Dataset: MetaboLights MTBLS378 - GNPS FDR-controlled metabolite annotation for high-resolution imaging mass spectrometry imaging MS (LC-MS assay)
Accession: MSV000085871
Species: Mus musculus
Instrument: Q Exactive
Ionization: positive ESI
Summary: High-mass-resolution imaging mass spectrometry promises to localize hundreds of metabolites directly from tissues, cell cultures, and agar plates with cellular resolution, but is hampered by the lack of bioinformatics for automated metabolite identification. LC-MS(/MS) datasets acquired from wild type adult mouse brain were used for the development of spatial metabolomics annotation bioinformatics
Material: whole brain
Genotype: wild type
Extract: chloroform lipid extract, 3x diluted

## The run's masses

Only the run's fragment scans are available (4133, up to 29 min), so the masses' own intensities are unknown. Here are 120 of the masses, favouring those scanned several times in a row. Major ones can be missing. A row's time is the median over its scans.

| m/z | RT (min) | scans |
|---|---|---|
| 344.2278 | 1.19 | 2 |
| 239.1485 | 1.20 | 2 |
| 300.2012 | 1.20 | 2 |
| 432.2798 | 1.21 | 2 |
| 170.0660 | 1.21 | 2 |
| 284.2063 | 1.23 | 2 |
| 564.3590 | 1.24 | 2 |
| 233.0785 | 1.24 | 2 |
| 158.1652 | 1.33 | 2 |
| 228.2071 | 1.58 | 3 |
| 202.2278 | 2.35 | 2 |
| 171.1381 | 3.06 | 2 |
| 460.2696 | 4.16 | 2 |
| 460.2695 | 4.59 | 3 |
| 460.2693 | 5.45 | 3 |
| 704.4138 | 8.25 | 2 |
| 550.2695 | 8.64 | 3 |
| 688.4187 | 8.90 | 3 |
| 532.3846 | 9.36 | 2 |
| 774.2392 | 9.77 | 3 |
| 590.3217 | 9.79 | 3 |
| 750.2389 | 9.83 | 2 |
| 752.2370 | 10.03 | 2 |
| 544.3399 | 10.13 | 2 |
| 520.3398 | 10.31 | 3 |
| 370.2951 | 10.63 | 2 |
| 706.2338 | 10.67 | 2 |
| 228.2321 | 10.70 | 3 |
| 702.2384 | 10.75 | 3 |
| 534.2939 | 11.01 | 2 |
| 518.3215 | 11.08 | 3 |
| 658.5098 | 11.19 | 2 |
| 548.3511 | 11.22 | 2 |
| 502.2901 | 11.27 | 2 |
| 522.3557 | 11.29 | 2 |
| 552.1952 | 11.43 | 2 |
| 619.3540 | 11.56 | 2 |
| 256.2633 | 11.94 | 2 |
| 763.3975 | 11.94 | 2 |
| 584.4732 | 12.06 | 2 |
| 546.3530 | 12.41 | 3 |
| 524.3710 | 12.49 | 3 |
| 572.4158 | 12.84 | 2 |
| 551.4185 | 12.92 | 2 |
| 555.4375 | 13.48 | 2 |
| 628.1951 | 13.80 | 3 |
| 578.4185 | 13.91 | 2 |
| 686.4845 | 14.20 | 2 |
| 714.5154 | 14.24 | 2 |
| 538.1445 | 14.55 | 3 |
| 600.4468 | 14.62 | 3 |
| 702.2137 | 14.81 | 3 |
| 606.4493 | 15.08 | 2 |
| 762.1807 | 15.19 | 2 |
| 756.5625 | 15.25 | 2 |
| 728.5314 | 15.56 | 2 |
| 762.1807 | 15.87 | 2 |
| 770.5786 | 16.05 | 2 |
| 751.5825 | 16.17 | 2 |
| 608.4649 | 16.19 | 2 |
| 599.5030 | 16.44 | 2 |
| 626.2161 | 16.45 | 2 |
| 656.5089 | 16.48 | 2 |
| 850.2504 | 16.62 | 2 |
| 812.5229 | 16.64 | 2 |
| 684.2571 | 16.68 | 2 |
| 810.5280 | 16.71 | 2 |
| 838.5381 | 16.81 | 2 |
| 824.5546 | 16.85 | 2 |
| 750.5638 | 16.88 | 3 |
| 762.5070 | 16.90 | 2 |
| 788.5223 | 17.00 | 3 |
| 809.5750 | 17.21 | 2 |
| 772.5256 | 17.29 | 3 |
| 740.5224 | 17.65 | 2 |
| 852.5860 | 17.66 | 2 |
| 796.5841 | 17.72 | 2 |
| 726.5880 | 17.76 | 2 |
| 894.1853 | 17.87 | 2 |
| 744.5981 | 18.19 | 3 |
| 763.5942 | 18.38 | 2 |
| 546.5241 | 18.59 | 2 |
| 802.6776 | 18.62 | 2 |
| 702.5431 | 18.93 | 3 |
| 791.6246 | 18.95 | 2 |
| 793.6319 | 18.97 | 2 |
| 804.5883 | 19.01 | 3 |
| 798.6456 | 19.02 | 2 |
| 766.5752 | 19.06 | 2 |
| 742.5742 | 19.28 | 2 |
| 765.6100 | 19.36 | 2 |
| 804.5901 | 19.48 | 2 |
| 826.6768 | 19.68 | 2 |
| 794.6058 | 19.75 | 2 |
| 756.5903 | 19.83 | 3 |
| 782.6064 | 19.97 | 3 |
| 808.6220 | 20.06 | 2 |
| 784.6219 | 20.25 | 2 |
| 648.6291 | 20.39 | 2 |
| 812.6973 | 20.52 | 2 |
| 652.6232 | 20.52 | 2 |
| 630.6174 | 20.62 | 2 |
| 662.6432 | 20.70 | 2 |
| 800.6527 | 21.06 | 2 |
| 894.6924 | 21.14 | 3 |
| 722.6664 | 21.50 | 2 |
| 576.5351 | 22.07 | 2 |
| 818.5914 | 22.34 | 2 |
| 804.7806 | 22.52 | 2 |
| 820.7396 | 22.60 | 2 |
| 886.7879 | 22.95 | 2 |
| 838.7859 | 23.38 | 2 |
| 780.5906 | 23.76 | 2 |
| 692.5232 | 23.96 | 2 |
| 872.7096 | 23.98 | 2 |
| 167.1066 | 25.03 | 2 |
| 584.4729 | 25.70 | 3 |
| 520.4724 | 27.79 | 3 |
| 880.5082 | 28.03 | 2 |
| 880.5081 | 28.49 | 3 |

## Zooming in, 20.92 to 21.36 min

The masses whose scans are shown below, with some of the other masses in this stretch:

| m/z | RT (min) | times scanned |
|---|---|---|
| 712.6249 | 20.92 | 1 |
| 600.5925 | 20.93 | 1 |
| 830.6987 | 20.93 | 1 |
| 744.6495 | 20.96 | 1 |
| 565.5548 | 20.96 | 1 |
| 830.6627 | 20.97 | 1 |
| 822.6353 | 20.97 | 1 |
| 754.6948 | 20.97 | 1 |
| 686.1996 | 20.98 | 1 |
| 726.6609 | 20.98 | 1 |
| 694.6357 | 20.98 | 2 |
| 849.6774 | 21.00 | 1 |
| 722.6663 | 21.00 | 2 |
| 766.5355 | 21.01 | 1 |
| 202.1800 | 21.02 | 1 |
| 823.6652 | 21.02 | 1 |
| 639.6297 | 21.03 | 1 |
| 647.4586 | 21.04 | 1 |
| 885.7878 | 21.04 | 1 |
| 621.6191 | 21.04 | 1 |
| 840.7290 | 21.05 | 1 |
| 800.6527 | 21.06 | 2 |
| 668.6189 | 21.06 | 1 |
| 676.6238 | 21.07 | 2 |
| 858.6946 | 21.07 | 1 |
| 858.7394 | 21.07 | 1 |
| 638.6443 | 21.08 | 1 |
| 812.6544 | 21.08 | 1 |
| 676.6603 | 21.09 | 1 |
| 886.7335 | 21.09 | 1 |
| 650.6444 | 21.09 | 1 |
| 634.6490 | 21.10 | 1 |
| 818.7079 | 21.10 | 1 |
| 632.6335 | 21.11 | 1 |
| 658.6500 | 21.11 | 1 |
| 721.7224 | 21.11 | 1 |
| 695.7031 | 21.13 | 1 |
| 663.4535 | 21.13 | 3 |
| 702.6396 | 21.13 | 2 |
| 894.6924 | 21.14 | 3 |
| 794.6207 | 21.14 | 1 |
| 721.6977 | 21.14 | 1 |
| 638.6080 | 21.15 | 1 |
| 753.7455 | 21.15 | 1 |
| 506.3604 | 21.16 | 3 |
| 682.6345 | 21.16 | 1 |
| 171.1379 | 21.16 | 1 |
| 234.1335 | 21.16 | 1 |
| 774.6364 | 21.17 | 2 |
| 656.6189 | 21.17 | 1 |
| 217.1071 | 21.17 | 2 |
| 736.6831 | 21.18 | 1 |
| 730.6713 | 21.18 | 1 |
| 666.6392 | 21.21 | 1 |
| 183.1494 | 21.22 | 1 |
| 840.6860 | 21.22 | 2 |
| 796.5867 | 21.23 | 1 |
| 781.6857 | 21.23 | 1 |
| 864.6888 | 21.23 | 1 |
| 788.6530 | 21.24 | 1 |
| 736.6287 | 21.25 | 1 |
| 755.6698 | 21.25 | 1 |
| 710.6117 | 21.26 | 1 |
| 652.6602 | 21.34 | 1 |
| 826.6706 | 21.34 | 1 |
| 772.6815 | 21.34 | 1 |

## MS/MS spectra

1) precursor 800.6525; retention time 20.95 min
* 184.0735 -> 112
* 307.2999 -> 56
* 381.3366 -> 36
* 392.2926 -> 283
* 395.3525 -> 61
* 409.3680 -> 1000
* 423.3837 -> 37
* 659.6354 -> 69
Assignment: Ion formula C46H91NO7P+; adduct and structure open. (p = 0.97). Class: Glycerophospholipids.
Assigned peaks: m/z 307.2999 C21H39O+; m/z 392.2926 C20H43NO4P+; m/z 395.3525 C25H47O3+; m/z 409.3680 C26H49O3+; m/z 659.6354 C44H83O3+

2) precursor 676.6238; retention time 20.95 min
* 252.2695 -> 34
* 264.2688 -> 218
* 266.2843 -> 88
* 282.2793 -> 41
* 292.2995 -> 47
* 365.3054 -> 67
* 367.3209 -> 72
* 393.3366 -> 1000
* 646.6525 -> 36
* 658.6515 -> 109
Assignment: Ion formula C43H82NO4+; adduct and structure open. (p = 0.99).
Assigned peaks: m/z 264.2688 C18H34N+; m/z 266.2843 C18H36N+; m/z 282.2793 C18H36NO+; m/z 292.2995 C20H38N+; m/z 365.3054 C23H41O3+; m/z 367.3209 C23H43O3+; m/z 393.3366 C25H45O3+

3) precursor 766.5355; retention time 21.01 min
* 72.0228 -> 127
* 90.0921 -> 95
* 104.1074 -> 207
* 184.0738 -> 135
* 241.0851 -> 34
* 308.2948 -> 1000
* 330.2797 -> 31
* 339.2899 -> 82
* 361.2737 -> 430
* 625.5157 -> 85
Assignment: Ion formula probably C41H78NNaO8P+. This ion alone may not settle the call. (p = 0.72).
Assigned peaks: m/z 90.0921 C4H12NO+; m/z 104.1074 C5H14NO+; m/z 308.2948 C20H38NO+; m/z 339.2899 C21H39O3+; m/z 361.2737 C23H37O3+; m/z 625.5157 C39H70NaO4+

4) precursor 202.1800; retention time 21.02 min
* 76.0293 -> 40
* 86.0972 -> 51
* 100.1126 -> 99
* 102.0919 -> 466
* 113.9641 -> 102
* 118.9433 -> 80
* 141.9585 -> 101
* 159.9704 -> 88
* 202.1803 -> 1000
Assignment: Ion formula C11H24NO2+; adduct and structure open. (p = 0.99).
Assigned peaks: m/z 86.0972 C5H12N+; m/z 100.1126 C6H14N+; m/z 102.0919 C5H12NO+; m/z 202.1803 C11H24NO2+ precursor
Chance of each structure: Cyclohexyl isovalerate, CC(C)CC(=O)OC1CCCCC1 as [M+NH4]+ (0.18); 4-Hydroxy-1-(2-hydroxyethyl)-2,2,6,6-tetramethylpiperidine, CC1(C)CC(O)CC(C)(C)N1CCO as [M+H]+ (0.04); 2-Hexenyl 2-methylbutyrate, CCCC=CCOC(=O)C(C)CC as [M+NH4]+ (0.03); none of these (0.75)

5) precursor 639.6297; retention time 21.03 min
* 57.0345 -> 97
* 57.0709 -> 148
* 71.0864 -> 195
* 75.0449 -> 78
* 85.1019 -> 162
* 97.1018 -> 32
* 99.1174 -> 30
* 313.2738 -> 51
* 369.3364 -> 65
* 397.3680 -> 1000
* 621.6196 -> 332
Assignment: Ion formula C41H83O4+; adduct and structure open. (p = 0.99). Class: Glycerolipids.
Assigned peaks: m/z 57.0345 C3H5O+; m/z 57.0709 C4H9+; m/z 71.0864 C5H11+; m/z 75.0449 C3H7O2+; m/z 85.1019 C6H13+; m/z 313.2738 C19H37O3+; m/z 369.3364 C23H45O3+; m/z 397.3680 C25H49O3+; m/z 621.6196 C41H81O3+

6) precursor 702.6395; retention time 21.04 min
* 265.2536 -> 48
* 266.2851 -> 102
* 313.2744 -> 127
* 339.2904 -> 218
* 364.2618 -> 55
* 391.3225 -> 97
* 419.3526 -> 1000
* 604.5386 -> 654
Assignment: C45H84NO4+; most likely C45H80O4 as [M+NH4]+. No structure assigned. (p = 0.78).
Assigned peaks: m/z 265.2536 C18H33O+; m/z 266.2851 C18H36N+; m/z 313.2744 C19H37O3+; m/z 339.2904 C21H39O3+; m/z 391.3225 C25H43O3+; m/z 419.3526 C27H47O3+

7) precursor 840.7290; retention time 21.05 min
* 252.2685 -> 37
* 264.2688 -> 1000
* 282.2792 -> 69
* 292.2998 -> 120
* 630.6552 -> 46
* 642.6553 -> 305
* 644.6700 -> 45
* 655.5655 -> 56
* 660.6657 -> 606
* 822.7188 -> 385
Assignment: [M+H]+ of HexCer 18:1;O2/26:0, C50H97NO8 (rule-based lipid annotation).
Assigned peaks: m/z 264.2688 C18H34N+; m/z 282.2792 C18H36NO+; m/z 292.2998 C20H38N+; m/z 630.6552 C43H84NO+; m/z 642.6553 C44H84NO+; m/z 644.6700 C44H86NO+; m/z 660.6657 C44H86NO2+; m/z 822.7188 C50H96NO7+

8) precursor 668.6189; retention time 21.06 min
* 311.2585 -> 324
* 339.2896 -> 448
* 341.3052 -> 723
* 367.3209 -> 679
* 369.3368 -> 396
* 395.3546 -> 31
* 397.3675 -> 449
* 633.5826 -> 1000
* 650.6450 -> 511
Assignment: [M+NH4]+ of DG 38:1, C41H78O5 (rule-based lipid annotation).
Assigned peaks: m/z 311.2585 C19H35O3+; m/z 339.2896 C21H39O3+; m/z 341.3052 C21H41O3+; m/z 367.3209 C23H43O3+; m/z 369.3368 C23H45O3+; m/z 397.3675 C25H49O3+; m/z 633.5826 C41H77O4+

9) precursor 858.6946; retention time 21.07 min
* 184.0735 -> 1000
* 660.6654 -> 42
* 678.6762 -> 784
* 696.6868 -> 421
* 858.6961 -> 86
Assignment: PC 41:1, C49H96NO8P, [M+H]+; phosphatidylcholine by its class-specific fragments.
Assigned peaks: m/z 660.6654 C44H86NO2+; m/z 678.6762 C44H88NO3+; m/z 696.6868 C44H90NO4+; m/z 858.6961 C49H97NO8P+ precursor

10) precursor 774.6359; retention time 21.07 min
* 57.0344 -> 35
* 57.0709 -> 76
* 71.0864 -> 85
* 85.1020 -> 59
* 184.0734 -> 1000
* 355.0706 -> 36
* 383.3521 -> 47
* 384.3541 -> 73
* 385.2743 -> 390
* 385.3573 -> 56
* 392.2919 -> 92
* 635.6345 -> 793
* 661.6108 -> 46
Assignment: Lipid: PC O-36:1 (C44H88NO7P, [M+H]+). Only the total of carbons and double bonds is known.
Assigned peaks: m/z 57.0709 C4H9+; m/z 71.0864 C5H11+; m/z 85.1020 C6H13+; m/z 383.3521 C24H47O3+; m/z 385.2743 C25H37O3+; m/z 392.2919 C20H43NO4P+; m/z 635.6345 C42H83O3+; m/z 661.6108 C43H81O4+

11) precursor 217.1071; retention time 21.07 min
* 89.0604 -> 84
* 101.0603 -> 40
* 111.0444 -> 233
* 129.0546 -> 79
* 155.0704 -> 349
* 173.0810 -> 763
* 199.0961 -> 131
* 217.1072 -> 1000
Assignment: [M+H]+ of C10H16O5; best candidate, uncertain: Lactone G (AA-DEG), O=C1CCCCC(=O)OCCOCCO1. This scan alone may not settle the call. (p = 0.58).
Assigned peaks: m/z 89.0604 C4H9O2+; m/z 101.0603 C5H9O2+; m/z 111.0444 C6H7O2+; m/z 129.0546 C6H9O3+; m/z 155.0704 C8H11O3+; m/z 173.0810 C8H13O4+; m/z 199.0961 C10H15O4+; m/z 217.1072 C10H17O5+ precursor
Chance of each structure for C10H16O5 [M+H]+: Lactone G (AA-DEG), O=C1CCCCC(=O)OCCOCCO1 (0.58); none of these (0.42)

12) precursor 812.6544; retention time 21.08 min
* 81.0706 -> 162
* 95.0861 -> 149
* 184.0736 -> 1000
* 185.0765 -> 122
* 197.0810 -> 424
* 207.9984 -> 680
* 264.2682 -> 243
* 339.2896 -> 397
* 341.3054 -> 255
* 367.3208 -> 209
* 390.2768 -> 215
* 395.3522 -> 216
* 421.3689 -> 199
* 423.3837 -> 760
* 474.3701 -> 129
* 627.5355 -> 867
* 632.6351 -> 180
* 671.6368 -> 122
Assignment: Ion formula C47H91NO7P+; adduct and structure open. (p = 0.97). Class: Glycerophospholipids.
Assigned peaks: m/z 81.0706 C6H9+; m/z 95.0861 C7H11+; m/z 197.0810 C10H13O4+; m/z 264.2682 C18H34N+; m/z 339.2896 C21H39O3+; m/z 341.3054 C21H41O3+; m/z 367.3208 C23H43O3+; m/z 390.2768 C20H41NO4P+; m/z 395.3522 C25H47O3+; m/z 421.3689 C27H49O3+; m/z 423.3837 C27H51O3+; m/z 474.3701 C26H53NO4P+; m/z 632.6351 C42H82NO2+; m/z 671.6368 C45H83O3+

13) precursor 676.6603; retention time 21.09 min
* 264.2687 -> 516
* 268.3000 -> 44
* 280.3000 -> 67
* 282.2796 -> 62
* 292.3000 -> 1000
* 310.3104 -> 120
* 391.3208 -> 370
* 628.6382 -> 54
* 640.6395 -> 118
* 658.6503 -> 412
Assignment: Lipid: Cer 44:2;O2 (C44H85NO3, [M+H]+). Only the total of carbons and double bonds is known.
Assigned peaks: m/z 264.2687 C18H34N+; m/z 268.3000 C18H38N+; m/z 280.3000 C19H38N+; m/z 282.2796 C18H36NO+; m/z 292.3000 C20H38N+; m/z 310.3104 C20H40NO+; m/z 628.6382 C43H82NO+; m/z 640.6395 C44H82NO+; m/z 658.6503 C44H84NO2+

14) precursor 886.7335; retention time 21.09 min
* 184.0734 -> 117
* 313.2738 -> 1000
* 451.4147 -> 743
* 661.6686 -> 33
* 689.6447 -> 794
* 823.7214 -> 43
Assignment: monogalactosyldiacylglycerol; MGDG 16:0_26:1; C51H96O10; [M+NH4]+. Chain lengths come from the fragments; sn-positions and double-bond positions are open.
Assigned peaks: m/z 313.2738 C19H37O3+; m/z 451.4147 C29H55O3+; m/z 689.6447 C45H85O4+

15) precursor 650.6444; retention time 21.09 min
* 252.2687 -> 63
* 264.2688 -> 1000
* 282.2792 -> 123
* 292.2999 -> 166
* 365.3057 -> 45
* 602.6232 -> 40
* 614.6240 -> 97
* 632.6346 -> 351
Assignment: Cer 18:1;O2/24:0, C42H83NO3, [M+H]+; ceramide by its class-specific fragments.
Assigned peaks: m/z 252.2687 C17H34N+; m/z 264.2688 C18H34N+; m/z 282.2792 C18H36NO+; m/z 292.2999 C20H38N+; m/z 602.6232 C41H80NO+; m/z 614.6240 C42H80NO+; m/z 632.6346 C42H82NO2+

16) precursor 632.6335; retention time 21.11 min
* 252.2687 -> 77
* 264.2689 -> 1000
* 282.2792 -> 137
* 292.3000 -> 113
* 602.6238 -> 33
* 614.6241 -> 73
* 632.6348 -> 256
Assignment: Comes out with scan 15, and together they fit one molecule, C42H83NO3, as [M+H]+ there and [M+H-H2O]+ here. The ion is then C42H82NO2+.
Assigned peaks: m/z 252.2687 C17H34N+; m/z 264.2689 C18H34N+; m/z 282.2792 C18H36NO+; m/z 292.3000 C20H38N+; m/z 614.6241 C42H80NO+; m/z 632.6348 C42H82NO2+ precursor

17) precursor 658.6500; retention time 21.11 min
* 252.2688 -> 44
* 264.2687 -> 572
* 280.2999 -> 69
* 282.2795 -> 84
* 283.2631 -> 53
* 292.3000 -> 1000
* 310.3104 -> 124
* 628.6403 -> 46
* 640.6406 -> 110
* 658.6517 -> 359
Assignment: Comes out with scan 13, and the two masses fit one molecule, C44H85NO3, as [M+H]+ there and [M+H-H2O]+ here. The ion is then C44H84NO2+.
Assigned peaks: m/z 252.2688 C17H34N+; m/z 264.2687 C18H34N+; m/z 280.2999 C19H38N+; m/z 282.2795 C18H36NO+; m/z 283.2631 C18H35O2+; m/z 292.3000 C20H38N+; m/z 310.3104 C20H40NO+; m/z 628.6403 C43H82NO+; m/z 640.6406 C44H82NO+; m/z 658.6517 C44H84NO2+ precursor

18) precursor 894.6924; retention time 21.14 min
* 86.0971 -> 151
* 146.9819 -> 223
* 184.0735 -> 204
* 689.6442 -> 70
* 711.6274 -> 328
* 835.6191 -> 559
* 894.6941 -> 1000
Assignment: Lipid PC 42:1 (C50H98NO8P, [M+Na]+); chains and positions are not fixed. This ion alone may not settle the call. (p = 0.91).
Assigned peaks: m/z 86.0971 C5H12N+; m/z 146.9819 C2H5NaO4P+; m/z 835.6191 C47H89NaO8P+; m/z 894.6941 C50H98NNaO8P+ precursor

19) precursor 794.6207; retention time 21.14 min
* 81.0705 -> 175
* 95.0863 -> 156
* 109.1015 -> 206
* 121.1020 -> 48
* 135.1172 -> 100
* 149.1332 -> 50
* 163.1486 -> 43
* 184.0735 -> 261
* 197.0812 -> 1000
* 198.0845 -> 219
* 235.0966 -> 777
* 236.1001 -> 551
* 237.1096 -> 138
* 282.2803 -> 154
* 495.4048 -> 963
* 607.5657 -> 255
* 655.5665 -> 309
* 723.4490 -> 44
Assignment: Fragments with one fitting formula: 149.1332 C11H17+, 135.1172 C10H15+, 109.1015 C8H13+, 95.0863 C7H11+, 81.0705 C6H9+.

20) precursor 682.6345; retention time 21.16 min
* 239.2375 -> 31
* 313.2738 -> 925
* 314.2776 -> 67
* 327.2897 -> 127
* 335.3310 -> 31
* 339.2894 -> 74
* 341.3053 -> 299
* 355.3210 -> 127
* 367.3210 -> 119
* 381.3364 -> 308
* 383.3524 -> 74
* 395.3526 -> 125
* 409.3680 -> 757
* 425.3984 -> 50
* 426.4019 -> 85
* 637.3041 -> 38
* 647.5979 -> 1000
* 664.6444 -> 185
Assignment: DG 39:1, C42H80O5, [M+NH4]+; diacylglycerol by its class-specific fragments.
Assigned peaks: m/z 313.2738 C19H37O3+; m/z 327.2897 C20H39O3+; m/z 339.2894 C21H39O3+; m/z 341.3053 C21H41O3+; m/z 355.3210 C22H43O3+; m/z 367.3210 C23H43O3+; m/z 381.3364 C24H45O3+; m/z 383.3524 C24H47O3+; m/z 395.3526 C25H47O3+; m/z 409.3680 C26H49O3+; m/z 425.3984 C27H53O3+; m/z 647.5979 C42H79O4+

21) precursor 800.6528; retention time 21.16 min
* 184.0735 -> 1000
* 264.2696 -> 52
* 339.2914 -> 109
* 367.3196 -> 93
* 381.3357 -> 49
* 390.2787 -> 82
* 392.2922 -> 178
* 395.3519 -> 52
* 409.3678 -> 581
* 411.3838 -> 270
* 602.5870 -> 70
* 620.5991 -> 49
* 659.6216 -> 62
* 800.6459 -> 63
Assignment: [M+H]+ of PC O-38:2, C46H90NO7P (rule-based lipid annotation).
Assigned peaks: m/z 264.2696 C18H34N+; m/z 339.2914 C24H37N+•; m/z 367.3196 C23H43O3+; m/z 381.3357 C24H45O3+; m/z 392.2922 C20H43NO4P+; m/z 395.3519 C25H47O3+; m/z 409.3678 C26H49O3+; m/z 411.3838 C26H51O3+; m/z 602.5870 C40H76NO2+; m/z 620.5991 C40H78NO3+; m/z 800.6459 C46H91NO7P+ precursor

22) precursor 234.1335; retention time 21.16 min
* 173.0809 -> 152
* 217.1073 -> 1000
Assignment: Ion formula C10H20NO5+; adduct and structure open. (p = 1.00).
Assigned peaks: m/z 173.0809 C8H13O4+; m/z 217.1073 C10H17O5+

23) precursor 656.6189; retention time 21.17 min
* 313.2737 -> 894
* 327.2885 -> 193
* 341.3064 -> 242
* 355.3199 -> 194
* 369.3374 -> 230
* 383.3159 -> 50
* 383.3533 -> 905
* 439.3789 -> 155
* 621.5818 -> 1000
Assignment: diacylglycerol; DG 16:0_21:0; C40H78O5; [M+NH4]+.
Assigned peaks: m/z 313.2737 C19H37O3+; m/z 327.2885 C20H39O3+; m/z 341.3064 C21H41O3+; m/z 355.3199 C22H43O3+; m/z 369.3374 C23H45O3+; m/z 383.3533 C24H47O3+; m/z 621.5818 C40H77O4+

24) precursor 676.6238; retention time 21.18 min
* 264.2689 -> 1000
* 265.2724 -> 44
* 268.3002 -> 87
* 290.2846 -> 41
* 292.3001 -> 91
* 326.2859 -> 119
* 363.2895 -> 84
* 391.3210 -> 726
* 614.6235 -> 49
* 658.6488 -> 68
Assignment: Ion formula probably C43H82NO4+. (p = 0.62).
Assigned peaks: m/z 264.2689 C18H34N+; m/z 268.3002 C18H38N+; m/z 290.2846 C20H36N+; m/z 292.3001 C20H38N+; m/z 326.2859 C23H36N+; m/z 363.2895 C23H39O3+; m/z 391.3210 C25H43O3+; m/z 614.6235 C42H80NO+

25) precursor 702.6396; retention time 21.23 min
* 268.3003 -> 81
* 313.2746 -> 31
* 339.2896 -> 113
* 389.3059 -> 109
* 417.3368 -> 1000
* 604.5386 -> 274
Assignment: C45H84NO4+; most likely C45H80O4 as [M+NH4]+. No structure assigned. (p = 0.92). Class: Glycerolipids.
Assigned peaks: m/z 268.3003 C18H38N+; m/z 339.2896 C21H39O3+; m/z 389.3059 C25H41O3+; m/z 417.3368 C27H45O3+

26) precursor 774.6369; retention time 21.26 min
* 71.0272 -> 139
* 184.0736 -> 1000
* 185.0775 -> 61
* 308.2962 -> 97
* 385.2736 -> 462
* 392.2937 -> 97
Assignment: ether phosphatidylcholine; PC O-36:1; C44H88NO7P; [M+H]+.
Assigned peaks: m/z 308.2962 C20H38NO+; m/z 385.2736 C25H37O3+

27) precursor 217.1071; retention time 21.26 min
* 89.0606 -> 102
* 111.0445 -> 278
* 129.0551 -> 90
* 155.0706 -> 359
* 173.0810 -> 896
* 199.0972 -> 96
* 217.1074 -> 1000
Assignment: [M+H]+ of C10H16O5; best candidate, uncertain: Lactone G (AA-DEG), O=C1CCCCC(=O)OCCOCCO1. This scan alone may not settle the call. (p = 0.58).
Assigned peaks: m/z 89.0606 C4H9O2+; m/z 111.0445 C6H7O2+; m/z 129.0551 C6H9O3+; m/z 155.0706 C8H11O3+; m/z 173.0810 C8H13O4+; m/z 199.0972 C10H15O4+; m/z 217.1074 C10H17O5+ precursor
Chance of each structure for C10H16O5 [M+H]+: Lactone G (AA-DEG), O=C1CCCCC(=O)OCCOCCO1 (0.58); none of these (0.42)

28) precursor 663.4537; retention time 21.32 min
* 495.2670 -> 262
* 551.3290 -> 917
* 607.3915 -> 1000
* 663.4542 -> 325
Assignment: [M+H]+ of C42H63O4P, probably Tris(2,4-di-tert-butylphenyl)phosphate, CC(C)(C)c1ccc(OP(=O)(Oc2ccc(C(C)(C)C)cc2C(C)(C)C)Oc2ccc(C(C)(C)C)cc2C(C)(C)C)c(C(C)(C)C)c1. (p = 0.78). Class: Organic phosphoric acids and derivatives.
Assigned peaks: m/z 495.2670 C30H40O4P+; m/z 551.3290 C34H48O4P+; m/z 607.3915 C38H56O4P+; m/z 663.4542 C42H64O4P+ precursor
Chance of each structure for C42H63O4P [M+H]+: Tris(2,4-di-tert-butylphenyl)phosphate, CC(C)(C)c1ccc(OP(=O)(Oc2ccc(C(C)(C)C)cc2C(C)(C)C)Oc2ccc(C(C)(C)C)cc2C(C)(C)C)c(C(C)(C)C)c1 (0.78); none of these (0.22)

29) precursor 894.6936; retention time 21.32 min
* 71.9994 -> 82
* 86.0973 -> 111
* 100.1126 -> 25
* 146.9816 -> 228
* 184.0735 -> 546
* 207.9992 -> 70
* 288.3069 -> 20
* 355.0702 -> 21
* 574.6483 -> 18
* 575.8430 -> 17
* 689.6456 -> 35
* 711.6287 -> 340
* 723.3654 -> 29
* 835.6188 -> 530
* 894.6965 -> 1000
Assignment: Likely the lipid PC 44:4 (C52H96NO8P, [M+H]+). (p = 0.75).
Assigned peaks: m/z 86.0973 C5H12N+; m/z 100.1126 C6H14N+; m/z 689.6456 C45H85O4+; m/z 711.6287 C47H83O4+; m/z 835.6188 C49H88O8P+; m/z 894.6965 C52H97NO8P+ precursor

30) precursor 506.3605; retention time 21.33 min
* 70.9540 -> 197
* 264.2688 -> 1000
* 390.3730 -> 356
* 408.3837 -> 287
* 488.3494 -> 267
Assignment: Likely the lipid CerP 26:1;O2 (C26H52NO6P, [M+H]+). (p = 0.78).
Assigned peaks: m/z 264.2688 C18H34N+; m/z 408.3837 C26H50NO2+; m/z 488.3494 C26H51NO5P+

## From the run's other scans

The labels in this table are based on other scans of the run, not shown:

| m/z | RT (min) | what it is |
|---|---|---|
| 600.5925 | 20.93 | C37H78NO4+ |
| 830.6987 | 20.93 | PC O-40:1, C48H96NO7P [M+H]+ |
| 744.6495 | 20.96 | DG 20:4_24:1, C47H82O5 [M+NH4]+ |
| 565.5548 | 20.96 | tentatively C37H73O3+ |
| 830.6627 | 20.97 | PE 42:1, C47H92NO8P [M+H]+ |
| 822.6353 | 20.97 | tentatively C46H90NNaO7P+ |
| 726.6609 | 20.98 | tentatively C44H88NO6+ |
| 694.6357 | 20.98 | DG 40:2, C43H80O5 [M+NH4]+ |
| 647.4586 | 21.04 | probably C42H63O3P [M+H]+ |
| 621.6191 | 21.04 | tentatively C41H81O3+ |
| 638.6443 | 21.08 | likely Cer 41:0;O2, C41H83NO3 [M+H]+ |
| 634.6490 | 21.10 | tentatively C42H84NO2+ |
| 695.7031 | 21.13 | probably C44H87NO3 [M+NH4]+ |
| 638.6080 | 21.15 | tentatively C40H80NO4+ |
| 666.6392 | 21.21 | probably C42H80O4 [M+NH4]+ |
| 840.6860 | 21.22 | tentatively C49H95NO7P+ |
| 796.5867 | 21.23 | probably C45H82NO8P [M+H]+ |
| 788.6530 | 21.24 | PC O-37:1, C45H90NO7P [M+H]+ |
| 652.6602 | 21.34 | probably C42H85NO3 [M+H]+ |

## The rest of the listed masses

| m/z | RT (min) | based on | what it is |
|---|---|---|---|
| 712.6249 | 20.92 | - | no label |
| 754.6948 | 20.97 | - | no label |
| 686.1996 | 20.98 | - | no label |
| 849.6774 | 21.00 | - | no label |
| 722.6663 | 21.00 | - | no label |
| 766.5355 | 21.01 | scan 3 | tentatively C41H78NNaO8P+ |
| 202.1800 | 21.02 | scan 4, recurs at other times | C11H24NO2+ (perhaps background, or a peak's tail) |
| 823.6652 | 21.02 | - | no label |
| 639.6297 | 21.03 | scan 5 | C41H83O4+ |
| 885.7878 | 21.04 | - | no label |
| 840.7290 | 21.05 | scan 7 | HexCer 18:1;O2/26:0, C50H97NO8 [M+H]+ |
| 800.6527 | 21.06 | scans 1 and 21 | PC O-38:2, C46H90NO7P [M+H]+ |
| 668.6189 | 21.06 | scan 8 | DG 38:1, C41H78O5 [M+NH4]+ |
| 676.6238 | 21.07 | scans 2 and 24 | C43H82NO4+ |
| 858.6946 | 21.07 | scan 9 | PC 41:1, C49H96NO8P [M+H]+ |
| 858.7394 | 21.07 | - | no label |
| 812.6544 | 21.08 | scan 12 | C47H91NO7P+ |
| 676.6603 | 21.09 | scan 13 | Cer 44:2;O2, C44H85NO3 [M+H]+ |
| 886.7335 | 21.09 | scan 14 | MGDG 16:0_26:1, C51H96O10 [M+NH4]+ |
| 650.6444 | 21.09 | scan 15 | Cer 18:1;O2/24:0, C42H83NO3 [M+H]+ |
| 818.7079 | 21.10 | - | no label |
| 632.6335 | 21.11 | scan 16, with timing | probably [M+H-H2O]+ of the molecule that gives 650.6444 (Cer 18:1;O2/24:0) |
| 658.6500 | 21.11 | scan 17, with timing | probably [M+H-H2O]+ of the molecule that gives 676.6603 (Cer 44:2;O2) |
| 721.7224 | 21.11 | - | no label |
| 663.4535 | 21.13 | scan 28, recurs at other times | likely Tris(2,4-di-tert-butylphenyl)phosphate, C42H63O4P [M+H]+, usually a lab contaminant (perhaps background, or a peak's tail) |
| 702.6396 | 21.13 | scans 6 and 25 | probably C45H80O4 [M+NH4]+ |
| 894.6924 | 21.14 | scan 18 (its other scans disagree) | likely PC 42:1, C50H98NO8P [M+Na]+ |
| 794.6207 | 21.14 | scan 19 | no label |
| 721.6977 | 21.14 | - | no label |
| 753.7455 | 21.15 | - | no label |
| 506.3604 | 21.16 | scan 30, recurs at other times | likely CerP 26:1;O2, C26H52NO6P [M+H]+, often an added standard (perhaps background, or a peak's tail) |
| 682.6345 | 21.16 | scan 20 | DG 39:1, C42H80O5 [M+NH4]+ |
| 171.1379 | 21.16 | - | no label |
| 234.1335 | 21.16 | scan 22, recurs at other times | C10H20NO5+ (perhaps background, or a peak's tail) |
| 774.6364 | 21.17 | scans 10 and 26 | PC O-36:1, C44H88NO7P [M+H]+ |
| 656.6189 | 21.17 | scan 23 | DG 16:0_21:0, C40H78O5 [M+NH4]+ |
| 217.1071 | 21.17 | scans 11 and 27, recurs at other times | tentatively Lactone G (AA-DEG), C10H16O5 [M+H]+, usually a lab contaminant (perhaps background, or a peak's tail) |
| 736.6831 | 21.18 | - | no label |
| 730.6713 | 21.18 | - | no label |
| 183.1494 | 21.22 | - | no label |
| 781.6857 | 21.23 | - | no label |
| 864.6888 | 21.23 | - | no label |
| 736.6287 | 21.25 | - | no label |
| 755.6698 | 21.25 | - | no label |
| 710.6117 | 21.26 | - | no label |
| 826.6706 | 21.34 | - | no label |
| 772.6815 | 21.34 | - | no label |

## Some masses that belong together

- At 21.09 min, 2 masses probably come from one molecule, Cer 44:2;O2 (C44H85NO3): 676.6603 [M+H]+ and 658.6500 [M+H-H2O]+.
- At 21.09 min, 2 masses probably come from one molecule, Cer 18:1;O2/24:0 (C42H83NO3): 650.6444 [M+H]+ and 632.6335 [M+H-H2O]+.